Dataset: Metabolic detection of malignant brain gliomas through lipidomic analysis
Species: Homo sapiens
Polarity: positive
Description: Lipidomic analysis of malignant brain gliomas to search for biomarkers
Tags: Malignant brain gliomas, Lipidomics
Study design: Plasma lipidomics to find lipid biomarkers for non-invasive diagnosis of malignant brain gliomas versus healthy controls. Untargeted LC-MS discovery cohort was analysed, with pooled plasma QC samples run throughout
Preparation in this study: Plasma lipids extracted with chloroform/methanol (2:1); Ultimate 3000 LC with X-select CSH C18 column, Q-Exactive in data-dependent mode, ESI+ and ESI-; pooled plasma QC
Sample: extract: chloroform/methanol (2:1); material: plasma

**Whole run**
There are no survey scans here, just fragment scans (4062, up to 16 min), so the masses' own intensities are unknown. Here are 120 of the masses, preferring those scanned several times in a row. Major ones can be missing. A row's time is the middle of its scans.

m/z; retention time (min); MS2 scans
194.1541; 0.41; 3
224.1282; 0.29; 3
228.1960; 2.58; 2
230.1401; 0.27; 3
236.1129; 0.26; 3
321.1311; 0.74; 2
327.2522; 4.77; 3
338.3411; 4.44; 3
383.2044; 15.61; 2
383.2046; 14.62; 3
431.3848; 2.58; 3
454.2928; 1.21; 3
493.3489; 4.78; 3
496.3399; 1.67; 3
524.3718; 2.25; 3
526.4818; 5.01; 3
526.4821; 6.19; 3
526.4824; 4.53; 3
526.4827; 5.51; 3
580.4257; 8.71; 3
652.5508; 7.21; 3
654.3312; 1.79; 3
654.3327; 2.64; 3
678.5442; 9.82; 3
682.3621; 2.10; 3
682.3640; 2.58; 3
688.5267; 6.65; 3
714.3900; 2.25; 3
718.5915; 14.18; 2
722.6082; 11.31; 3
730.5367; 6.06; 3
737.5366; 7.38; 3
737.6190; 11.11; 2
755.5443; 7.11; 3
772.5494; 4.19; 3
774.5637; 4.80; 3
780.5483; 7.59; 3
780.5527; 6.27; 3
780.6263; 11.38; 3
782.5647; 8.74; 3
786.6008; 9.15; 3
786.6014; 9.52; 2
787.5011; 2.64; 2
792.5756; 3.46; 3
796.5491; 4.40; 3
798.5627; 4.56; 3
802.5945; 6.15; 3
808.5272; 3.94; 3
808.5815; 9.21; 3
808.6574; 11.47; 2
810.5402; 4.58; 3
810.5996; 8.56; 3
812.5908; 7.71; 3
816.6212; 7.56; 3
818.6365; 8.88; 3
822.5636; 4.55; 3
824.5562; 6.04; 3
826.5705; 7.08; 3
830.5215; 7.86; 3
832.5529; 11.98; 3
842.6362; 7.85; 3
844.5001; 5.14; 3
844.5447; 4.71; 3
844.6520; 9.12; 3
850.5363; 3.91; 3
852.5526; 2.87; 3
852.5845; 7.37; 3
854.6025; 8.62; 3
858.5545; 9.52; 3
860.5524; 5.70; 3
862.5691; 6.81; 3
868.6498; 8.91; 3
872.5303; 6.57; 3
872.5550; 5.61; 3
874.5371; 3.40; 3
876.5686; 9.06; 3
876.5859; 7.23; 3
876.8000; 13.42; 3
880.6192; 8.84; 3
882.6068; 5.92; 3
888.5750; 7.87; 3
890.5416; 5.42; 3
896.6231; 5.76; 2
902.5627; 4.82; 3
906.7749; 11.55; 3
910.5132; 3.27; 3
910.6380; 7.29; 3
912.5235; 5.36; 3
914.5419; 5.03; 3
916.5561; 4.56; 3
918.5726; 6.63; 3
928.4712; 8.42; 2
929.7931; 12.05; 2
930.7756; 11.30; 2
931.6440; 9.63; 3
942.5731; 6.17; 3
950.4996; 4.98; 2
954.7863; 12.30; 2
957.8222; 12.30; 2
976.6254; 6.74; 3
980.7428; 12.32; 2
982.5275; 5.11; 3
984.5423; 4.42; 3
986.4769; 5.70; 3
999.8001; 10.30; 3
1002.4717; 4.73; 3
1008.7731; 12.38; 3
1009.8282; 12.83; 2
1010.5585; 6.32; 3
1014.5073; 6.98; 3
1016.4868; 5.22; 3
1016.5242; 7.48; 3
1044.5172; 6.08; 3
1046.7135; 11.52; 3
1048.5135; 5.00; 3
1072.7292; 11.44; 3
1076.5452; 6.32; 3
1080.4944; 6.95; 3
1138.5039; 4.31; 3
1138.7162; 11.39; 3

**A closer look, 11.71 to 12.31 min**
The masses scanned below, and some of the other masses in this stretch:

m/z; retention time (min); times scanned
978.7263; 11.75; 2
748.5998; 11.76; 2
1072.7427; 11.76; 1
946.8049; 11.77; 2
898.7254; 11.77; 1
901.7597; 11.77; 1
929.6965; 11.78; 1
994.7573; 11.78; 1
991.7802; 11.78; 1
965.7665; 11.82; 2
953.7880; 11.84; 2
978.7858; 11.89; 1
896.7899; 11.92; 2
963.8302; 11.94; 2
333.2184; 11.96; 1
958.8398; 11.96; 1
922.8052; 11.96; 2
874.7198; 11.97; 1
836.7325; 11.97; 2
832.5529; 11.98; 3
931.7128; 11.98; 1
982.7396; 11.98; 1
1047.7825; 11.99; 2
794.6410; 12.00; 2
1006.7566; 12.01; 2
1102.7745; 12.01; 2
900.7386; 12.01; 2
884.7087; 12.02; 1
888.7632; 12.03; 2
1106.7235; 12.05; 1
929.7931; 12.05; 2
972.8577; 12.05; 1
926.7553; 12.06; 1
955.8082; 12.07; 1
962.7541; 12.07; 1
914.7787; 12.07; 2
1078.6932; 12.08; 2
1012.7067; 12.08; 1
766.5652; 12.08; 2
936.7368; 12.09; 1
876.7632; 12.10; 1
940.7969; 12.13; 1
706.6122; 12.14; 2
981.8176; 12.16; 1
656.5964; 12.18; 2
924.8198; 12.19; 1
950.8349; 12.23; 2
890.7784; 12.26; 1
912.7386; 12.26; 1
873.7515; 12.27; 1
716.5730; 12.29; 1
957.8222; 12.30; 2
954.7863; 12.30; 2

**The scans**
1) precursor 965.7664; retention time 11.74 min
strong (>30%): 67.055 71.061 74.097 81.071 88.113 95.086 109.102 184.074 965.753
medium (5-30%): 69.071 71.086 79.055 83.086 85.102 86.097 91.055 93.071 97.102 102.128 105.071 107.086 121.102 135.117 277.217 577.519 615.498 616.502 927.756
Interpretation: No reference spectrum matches. No confident formula. Low-mass fragments fit 135.117 C10H15+, 121.102 C9H13+, 109.102 C8H13+, 107.086 C8H11+, 105.071 C8H9+, 102.128 C6H16N+, 97.102 C7H13+, 95.086 C7H11+, 93.071 C7H9+, 91.055 C7H7+, 88.113 C5H14N+, 86.097 C5H12N+, 85.102 C6H13+, 83.086 C6H11+, 81.071 C6H9+, 79.055 C6H7+, 74.097 C4H12N+, 71.086 C5H11+, 71.061 C3H7N2+, 69.071 C5H9+, 67.055 C5H7+. Often a marker: 91.055 (benzyl or tropylium); isomers are possible.

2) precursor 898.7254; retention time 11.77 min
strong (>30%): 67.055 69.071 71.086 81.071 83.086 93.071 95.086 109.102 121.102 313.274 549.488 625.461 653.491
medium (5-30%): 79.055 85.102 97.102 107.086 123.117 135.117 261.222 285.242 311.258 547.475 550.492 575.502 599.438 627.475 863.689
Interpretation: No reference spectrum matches. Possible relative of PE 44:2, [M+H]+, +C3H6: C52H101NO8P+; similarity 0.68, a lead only. No confident formula. Precursor loses H2O + NH3 to 863.689. Low-mass fragments fit 135.117 C10H15+, 123.117 C9H15+, 121.102 C9H13+, 109.102 C8H13+, 107.086 C8H11+, 97.102 C7H13+, 95.086 C7H11+, 93.071 C7H9+, 85.102 C6H13+, 83.086 C6H11+, 81.071 C6H9+, 79.055 C6H7+, 71.086 C5H11+, 69.071 C5H9+, 67.055 C5H7+.

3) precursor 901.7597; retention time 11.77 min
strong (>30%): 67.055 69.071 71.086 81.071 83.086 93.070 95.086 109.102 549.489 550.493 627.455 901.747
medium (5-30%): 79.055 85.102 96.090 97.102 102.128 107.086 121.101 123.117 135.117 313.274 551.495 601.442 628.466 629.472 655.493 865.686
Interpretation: Ion formula probably C55H101N2O7+. Another ion of the same compound would help confirm this. (p = 0.80).
Peak formulas, by exact mass: 629.472 = C38H63NO6+•; 313.274 = C19H37O3+; 135.117 = C10H15+; 123.117 = C9H15+; 121.101 = C9H13+; 109.102 = C8H13+; 107.086 = C8H11+; 102.128 = C6H16N+; 97.102 = C7H13+; 95.086 = C7H11+; 93.070 = C7H9+; 85.102 = C6H13+; 83.086 = C6H11+; 81.071 = C6H9+; 79.055 = C6H7+; 71.086 = C5H11+; 69.071 = C5H9+; 67.055 = C5H7+

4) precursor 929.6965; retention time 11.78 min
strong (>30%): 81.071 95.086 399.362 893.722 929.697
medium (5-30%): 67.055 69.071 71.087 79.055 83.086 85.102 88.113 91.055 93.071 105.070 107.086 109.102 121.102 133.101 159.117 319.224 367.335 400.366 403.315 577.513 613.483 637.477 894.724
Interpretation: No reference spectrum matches. No confident formula. Precursor loses HCl to 893.722. Low-mass fragments fit 159.117 C12H15+, 133.101 C10H13+, 121.102 C9H13+, 109.102 C8H13+, 107.086 C8H11+, 105.070 C8H9+, 95.086 C7H11+, 93.071 C7H9+, 91.055 C7H7+, 88.113 C5H14N+, 85.102 C6H13+, 83.086 C6H11+, 81.071 C6H9+, 79.055 C6H7+, 71.087 C5H11+, 69.071 C5H9+, 67.055 C5H7+. Often a marker: 91.055 (benzyl or tropylium); isomers are possible.

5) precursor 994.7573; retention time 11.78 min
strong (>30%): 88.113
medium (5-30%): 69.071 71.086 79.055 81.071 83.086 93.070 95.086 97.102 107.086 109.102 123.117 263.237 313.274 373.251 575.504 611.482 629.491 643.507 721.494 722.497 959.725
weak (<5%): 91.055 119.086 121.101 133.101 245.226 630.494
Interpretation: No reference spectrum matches. No confident formula. Low-mass fragments fit 123.117 C9H15+, 109.102 C8H13+, 107.086 C8H11+, 97.102 C7H13+, 95.086 C7H11+, 93.070 C7H9+, 88.113 C5H14N+, 83.086 C6H11+, 81.071 C6H9+, 79.055 C6H7+, 71.086 C5H11+, 69.071 C5H9+.

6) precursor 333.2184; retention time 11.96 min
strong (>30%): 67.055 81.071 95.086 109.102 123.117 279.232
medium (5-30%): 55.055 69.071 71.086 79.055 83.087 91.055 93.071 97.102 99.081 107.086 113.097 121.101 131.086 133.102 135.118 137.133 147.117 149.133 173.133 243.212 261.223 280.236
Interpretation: Formula only (level 4): C17H33O4P, [M+H]+.
Peak formulas, by exact mass: 173.133 = C13H17+; 149.133 = C11H17+; 147.117 = C11H15+; 137.133 = C10H17+ (loss of C7H17O4P); 135.118 = C10H15+; 133.102 = C10H13+; 131.086 = C10H11+; 123.117 = C9H15+; 121.101 = C9H13+; 113.097 = C7H13O+; 109.102 = C8H13+; 107.086 = C8H11+; 99.081 = C6H11O+; 97.102 = C7H13+; 95.086 = C7H11+; 93.071 = C7H9+; 91.055 = C7H7+; 83.087 = C6H11+; 81.071 = C6H9+; 79.055 = C6H7+; 71.086 = C5H11+; 69.071 = C5H9+; 67.055 = C5H7+; 55.055 = C4H7+

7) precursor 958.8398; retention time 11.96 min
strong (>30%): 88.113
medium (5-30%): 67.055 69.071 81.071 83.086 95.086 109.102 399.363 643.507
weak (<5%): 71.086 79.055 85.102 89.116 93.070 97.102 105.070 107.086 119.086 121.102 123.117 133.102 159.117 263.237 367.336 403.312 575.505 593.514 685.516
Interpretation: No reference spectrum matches. No confident formula. Low-mass fragments fit 109.102 C8H13+, 95.086 C7H11+, 88.113 C5H14N+, 83.086 C6H11+, 81.071 C6H9+, 69.071 C5H9+, 67.055 C5H7+.

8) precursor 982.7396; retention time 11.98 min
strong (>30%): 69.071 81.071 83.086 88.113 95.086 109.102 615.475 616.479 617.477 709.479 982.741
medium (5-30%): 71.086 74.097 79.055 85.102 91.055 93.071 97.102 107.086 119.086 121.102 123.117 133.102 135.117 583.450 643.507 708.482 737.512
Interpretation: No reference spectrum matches. No confident formula. Low-mass fragments fit 135.117 C10H15+, 133.102 C10H13+, 123.117 C9H15+, 121.102 C9H13+, 119.086 C9H11+, 109.102 C8H13+, 107.086 C8H11+, 97.102 C7H13+, 95.086 C7H11+, 93.071 C7H9+, 91.055 C7H7+, 88.113 C5H14N+, 85.102 C6H13+, 83.086 C6H11+, 81.071 C6H9+, 79.055 C6H7+, 74.097 C4H12N+, 71.086 C5H11+, 69.071 C5H9+. Often a marker: 91.055 (benzyl or tropylium); isomers are possible.

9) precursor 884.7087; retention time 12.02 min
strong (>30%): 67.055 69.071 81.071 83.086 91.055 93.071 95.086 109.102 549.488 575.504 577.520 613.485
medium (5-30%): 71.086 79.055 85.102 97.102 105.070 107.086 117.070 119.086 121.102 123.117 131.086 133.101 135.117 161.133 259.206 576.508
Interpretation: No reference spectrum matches. No confident formula. Low-mass fragments fit 161.133 C12H17+, 135.117 C10H15+, 133.101 C10H13+, 131.086 C10H11+, 123.117 C9H15+, 121.102 C9H13+, 119.086 C9H11+, 117.070 C9H9+, 109.102 C8H13+, 107.086 C8H11+, 105.070 C8H9+, 97.102 C7H13+, 95.086 C7H11+, 93.071 C7H9+, 91.055 C7H7+, 85.102 C6H13+, 83.086 C6H11+, 81.071 C6H9+, 79.055 C6H7+, 71.086 C5H11+, 69.071 C5H9+, 67.055 C5H7+. Often a marker: 91.055 (benzyl or tropylium); isomers are possible.

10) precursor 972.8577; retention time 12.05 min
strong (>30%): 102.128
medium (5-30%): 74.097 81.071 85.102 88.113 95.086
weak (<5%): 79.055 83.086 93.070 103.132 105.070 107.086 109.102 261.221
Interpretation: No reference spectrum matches. No confident formula. Low-mass fragments fit 102.128 C6H16N+, 95.086 C7H11+, 88.113 C5H14N+, 85.102 C6H13+, 81.071 C6H9+, 74.097 C4H12N+.

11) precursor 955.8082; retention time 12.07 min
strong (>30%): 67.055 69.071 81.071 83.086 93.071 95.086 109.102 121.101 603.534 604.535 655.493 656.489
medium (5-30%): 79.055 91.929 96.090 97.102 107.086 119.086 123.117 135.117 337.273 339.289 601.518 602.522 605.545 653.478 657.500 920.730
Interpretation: Ion formula C59H107N2O7+; adduct and structure open. Another ion of the same compound would help confirm this. (p = 0.91).
Peak formulas, by exact mass: 657.500 = C40H67NO6+•; 656.489 = C40H66NO6+; 655.493 = C41H67O6+; 339.289 = C21H39O3+; 135.117 = C10H15+; 123.117 = C9H15+; 121.101 = C9H13+; 119.086 = C9H11+; 109.102 = C8H13+; 107.086 = C8H11+; 97.102 = C7H13+; 95.086 = C7H11+; 93.071 = C7H9+; 83.086 = C6H11+; 81.071 = C6H9+; 79.055 = C6H7+; 69.071 = C5H9+; 67.055 = C5H7+

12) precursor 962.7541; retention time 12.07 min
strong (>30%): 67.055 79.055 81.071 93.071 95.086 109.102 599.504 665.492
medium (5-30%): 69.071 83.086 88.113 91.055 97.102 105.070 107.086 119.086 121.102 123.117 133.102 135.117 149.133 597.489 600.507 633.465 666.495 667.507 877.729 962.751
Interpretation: Formula only (level 4): ion C61H101FNO6+; adduct uncertain.
Peak formulas, by exact mass: 149.133 = C11H17+; 135.117 = C10H15+; 133.102 = C10H13+; 123.117 = C9H15+; 121.102 = C9H13+; 119.086 = C9H11+; 109.102 = C8H13+; 97.102 = C7H13+; 95.086 = C7H11+; 88.113 = C5H14N+; 83.086 = C6H11+; 81.071 = C6H9+; 69.071 = C5H9+; 67.055 = C5H7+

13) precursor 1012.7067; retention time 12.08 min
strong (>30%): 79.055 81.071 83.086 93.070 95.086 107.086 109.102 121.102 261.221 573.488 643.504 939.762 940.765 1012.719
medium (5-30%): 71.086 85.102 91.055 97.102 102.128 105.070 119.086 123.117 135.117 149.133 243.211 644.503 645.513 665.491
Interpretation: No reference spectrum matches. No confident formula. Low-mass fragments fit 149.133 C11H17+, 135.117 C10H15+, 123.117 C9H15+, 121.102 C9H13+, 119.086 C9H11+, 109.102 C8H13+, 107.086 C8H11+, 105.070 C8H9+, 102.128 C6H16N+, 97.102 C7H13+, 95.086 C7H11+, 93.070 C7H9+, 91.055 C7H7+, 85.102 C6H13+, 83.086 C6H11+, 81.071 C6H9+, 79.055 C6H7+, 71.086 C5H11+. Often a marker: 91.055 (benzyl or tropylium); isomers are possible.

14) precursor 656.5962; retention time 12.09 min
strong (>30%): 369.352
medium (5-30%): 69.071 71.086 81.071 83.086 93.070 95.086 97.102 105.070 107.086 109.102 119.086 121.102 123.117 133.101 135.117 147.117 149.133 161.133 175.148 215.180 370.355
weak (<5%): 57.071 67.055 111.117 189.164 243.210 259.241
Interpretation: Ion C43H78NO3+, likely [M+NH4]+ of C43H74O3; structure open. (p = 0.78). Likely class: Steroids and steroid derivatives. A better scan would help confirm this.
Peak formulas, by exact mass: 369.352 = C27H45+; 259.241 = C19H31+; 243.210 = C18H27+; 215.180 = C16H23+; 189.164 = C14H21+; 175.148 = C13H19+; 161.133 = C12H17+; 149.133 = C11H17+; 147.117 = C11H15+; 135.117 = C10H15+; 133.101 = C10H13+; 123.117 = C9H15+; 121.102 = C9H13+; 119.086 = C9H11+; 111.117 = C8H15+; 109.102 = C8H13+; 107.086 = C8H11+; 105.070 = C8H9+; 97.102 = C7H13+; 95.086 = C7H11+; 93.070 = C7H9+; 83.086 = C6H11+; 81.071 = C6H9+; 71.086 = C5H11+; 69.071 = C5H9+; 67.055 = C5H7+; 57.071 = C4H9+
Structure candidates for C43H74O3 [M+NH4]+, most likely first: CCCCCCC=CCCCCCCCC(=O)OC1CC(O)CC2=CCC3C4CCC(C(C)CCCC(C)C)C4(C)CCC3C21C (0.11); CCCCCCC=CCCCCCCCC(=O)OC1CCC2(C)C3CCC4(C)C(C(C)CCCC(C)C)CCC4C3CC3OC32C1 (in silico) (0.07); not listed (0.82)

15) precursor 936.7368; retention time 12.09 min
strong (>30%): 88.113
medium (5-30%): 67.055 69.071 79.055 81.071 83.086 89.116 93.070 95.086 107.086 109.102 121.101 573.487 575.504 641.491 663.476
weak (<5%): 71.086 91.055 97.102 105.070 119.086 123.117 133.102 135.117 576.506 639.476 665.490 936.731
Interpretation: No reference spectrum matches. No confident formula. Low-mass fragments fit 121.101 C9H13+, 109.102 C8H13+, 107.086 C8H11+, 95.086 C7H11+, 93.070 C7H9+, 88.113 C5H14N+, 83.086 C6H11+, 81.071 C6H9+, 79.055 C6H7+, 69.071 C5H9+, 67.055 C5H7+.

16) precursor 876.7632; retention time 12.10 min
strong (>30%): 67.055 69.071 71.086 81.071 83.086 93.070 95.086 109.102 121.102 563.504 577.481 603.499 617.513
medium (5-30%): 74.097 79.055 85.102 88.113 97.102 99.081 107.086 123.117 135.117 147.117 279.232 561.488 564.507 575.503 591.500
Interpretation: Ion formula C54H102NO7+; adduct and structure open. (p = 0.97). Likely class: Glycerolipids.
Peak formulas, by exact mass: 617.513 = C39H69O5+; 603.499 = C38H67O5+; 591.500 = C37H67O5+; 577.481 = C36H65O5+; 575.503 = C37H67O4+; 563.504 = C36H67O4+; 561.488 = C36H65O4+; 279.232 = C18H31O2+; 147.117 = C11H15+; 135.117 = C10H15+; 123.117 = C9H15+; 121.102 = C9H13+; 109.102 = C8H13+; 107.086 = C8H11+; 99.081 = C6H11O+; 97.102 = C7H13+; 95.086 = C7H11+; 93.070 = C7H9+; 85.102 = C6H13+; 83.086 = C6H11+; 81.071 = C6H9+; 79.055 = C6H7+; 71.086 = C5H11+; 69.071 = C5H9+; 67.055 = C5H7+

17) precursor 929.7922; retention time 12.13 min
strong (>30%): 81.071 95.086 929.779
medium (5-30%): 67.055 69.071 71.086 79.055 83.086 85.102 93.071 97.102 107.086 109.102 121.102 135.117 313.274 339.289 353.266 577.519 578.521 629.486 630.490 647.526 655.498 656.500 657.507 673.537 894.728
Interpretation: Ion formula C57H105N2O7+; adduct and structure open. Another ion of the same compound would help confirm this. (p = 0.95).
Peak formulas, by exact mass: 657.507 = C41H69O6+; 656.500 = C41H68O6+•; 647.526 = C40H71O6+; 630.490 = C39H66O6+•; 578.521 = C39H66N2O+•; 353.266 = C16H37N2O6+; 339.289 = C21H39O3+; 313.274 = C19H37O3+; 135.117 = C10H15+; 121.102 = C9H13+; 109.102 = C8H13+; 107.086 = C8H11+; 97.102 = C7H13+; 95.086 = C7H11+; 93.071 = C7H9+; 85.102 = C6H13+; 83.086 = C6H11+; 81.071 = C6H9+; 79.055 = C6H7+; 71.086 = C5H11+; 69.071 = C5H9+; 67.055 = C5H7+

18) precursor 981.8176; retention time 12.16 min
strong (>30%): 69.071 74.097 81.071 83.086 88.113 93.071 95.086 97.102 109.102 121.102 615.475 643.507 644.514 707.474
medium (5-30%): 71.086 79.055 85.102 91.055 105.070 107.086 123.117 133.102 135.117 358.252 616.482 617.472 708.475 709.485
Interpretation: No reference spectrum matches. No confident formula. Low-mass fragments fit 135.117 C10H15+, 133.102 C10H13+, 123.117 C9H15+, 121.102 C9H13+, 109.102 C8H13+, 107.086 C8H11+, 105.070 C8H9+, 97.102 C7H13+, 95.086 C7H11+, 93.071 C7H9+, 91.055 C7H7+, 88.113 C5H14N+, 85.102 C6H13+, 83.086 C6H11+, 81.071 C6H9+, 79.055 C6H7+, 74.097 C4H12N+, 71.086 C5H11+, 69.071 C5H9+. Often a marker: 91.055 (benzyl or tropylium); isomers are possible.

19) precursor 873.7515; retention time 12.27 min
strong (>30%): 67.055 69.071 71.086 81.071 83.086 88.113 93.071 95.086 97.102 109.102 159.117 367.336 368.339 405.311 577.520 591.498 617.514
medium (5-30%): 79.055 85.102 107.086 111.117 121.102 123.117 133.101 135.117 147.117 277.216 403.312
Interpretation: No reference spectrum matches. No confident formula. Low-mass fragments fit 159.117 C12H15+, 147.117 C11H15+, 135.117 C10H15+, 133.101 C10H13+, 123.117 C9H15+, 121.102 C9H13+, 111.117 C8H15+, 109.102 C8H13+, 107.086 C8H11+, 97.102 C7H13+, 95.086 C7H11+, 93.071 C7H9+, 88.113 C5H14N+, 85.102 C6H13+, 83.086 C6H11+, 81.071 C6H9+, 79.055 C6H7+, 71.086 C5H11+, 69.071 C5H9+, 67.055 C5H7+.

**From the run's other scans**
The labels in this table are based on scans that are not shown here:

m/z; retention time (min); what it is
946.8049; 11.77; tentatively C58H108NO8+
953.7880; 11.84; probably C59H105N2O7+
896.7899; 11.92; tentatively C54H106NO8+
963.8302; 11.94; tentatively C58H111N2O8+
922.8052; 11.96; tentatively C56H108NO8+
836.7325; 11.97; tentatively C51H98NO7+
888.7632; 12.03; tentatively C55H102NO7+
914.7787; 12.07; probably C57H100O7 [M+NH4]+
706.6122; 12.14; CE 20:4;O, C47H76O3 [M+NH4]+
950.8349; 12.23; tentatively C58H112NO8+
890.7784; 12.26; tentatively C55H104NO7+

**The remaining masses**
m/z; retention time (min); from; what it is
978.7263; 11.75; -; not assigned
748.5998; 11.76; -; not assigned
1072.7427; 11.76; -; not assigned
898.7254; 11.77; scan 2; not assigned
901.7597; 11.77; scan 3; tentatively C55H101N2O7+
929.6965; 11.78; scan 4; not assigned
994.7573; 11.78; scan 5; not assigned
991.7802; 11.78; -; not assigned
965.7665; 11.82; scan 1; not assigned
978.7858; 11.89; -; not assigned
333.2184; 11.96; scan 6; probably C17H33O4P [M+H]+
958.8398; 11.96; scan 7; not assigned
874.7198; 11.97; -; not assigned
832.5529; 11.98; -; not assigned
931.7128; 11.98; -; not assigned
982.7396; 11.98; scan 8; not assigned
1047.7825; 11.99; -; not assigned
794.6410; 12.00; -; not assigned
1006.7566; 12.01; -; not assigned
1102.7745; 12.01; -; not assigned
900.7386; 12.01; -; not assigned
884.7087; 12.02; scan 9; not assigned
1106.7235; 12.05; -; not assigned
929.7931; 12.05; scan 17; probably C57H105N2O7+
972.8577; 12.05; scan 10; not assigned
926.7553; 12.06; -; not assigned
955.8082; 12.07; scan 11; probably C59H107N2O7+
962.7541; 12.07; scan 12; C61H101FNO6+
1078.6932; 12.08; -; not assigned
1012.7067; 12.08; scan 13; not assigned
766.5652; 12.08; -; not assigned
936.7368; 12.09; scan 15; not assigned
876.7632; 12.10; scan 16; C54H102NO7+
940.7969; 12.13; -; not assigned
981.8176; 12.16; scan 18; not assigned
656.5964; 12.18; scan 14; probably C43H74O3 [M+NH4]+
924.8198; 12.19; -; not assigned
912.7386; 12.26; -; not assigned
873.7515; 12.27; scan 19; not assigned
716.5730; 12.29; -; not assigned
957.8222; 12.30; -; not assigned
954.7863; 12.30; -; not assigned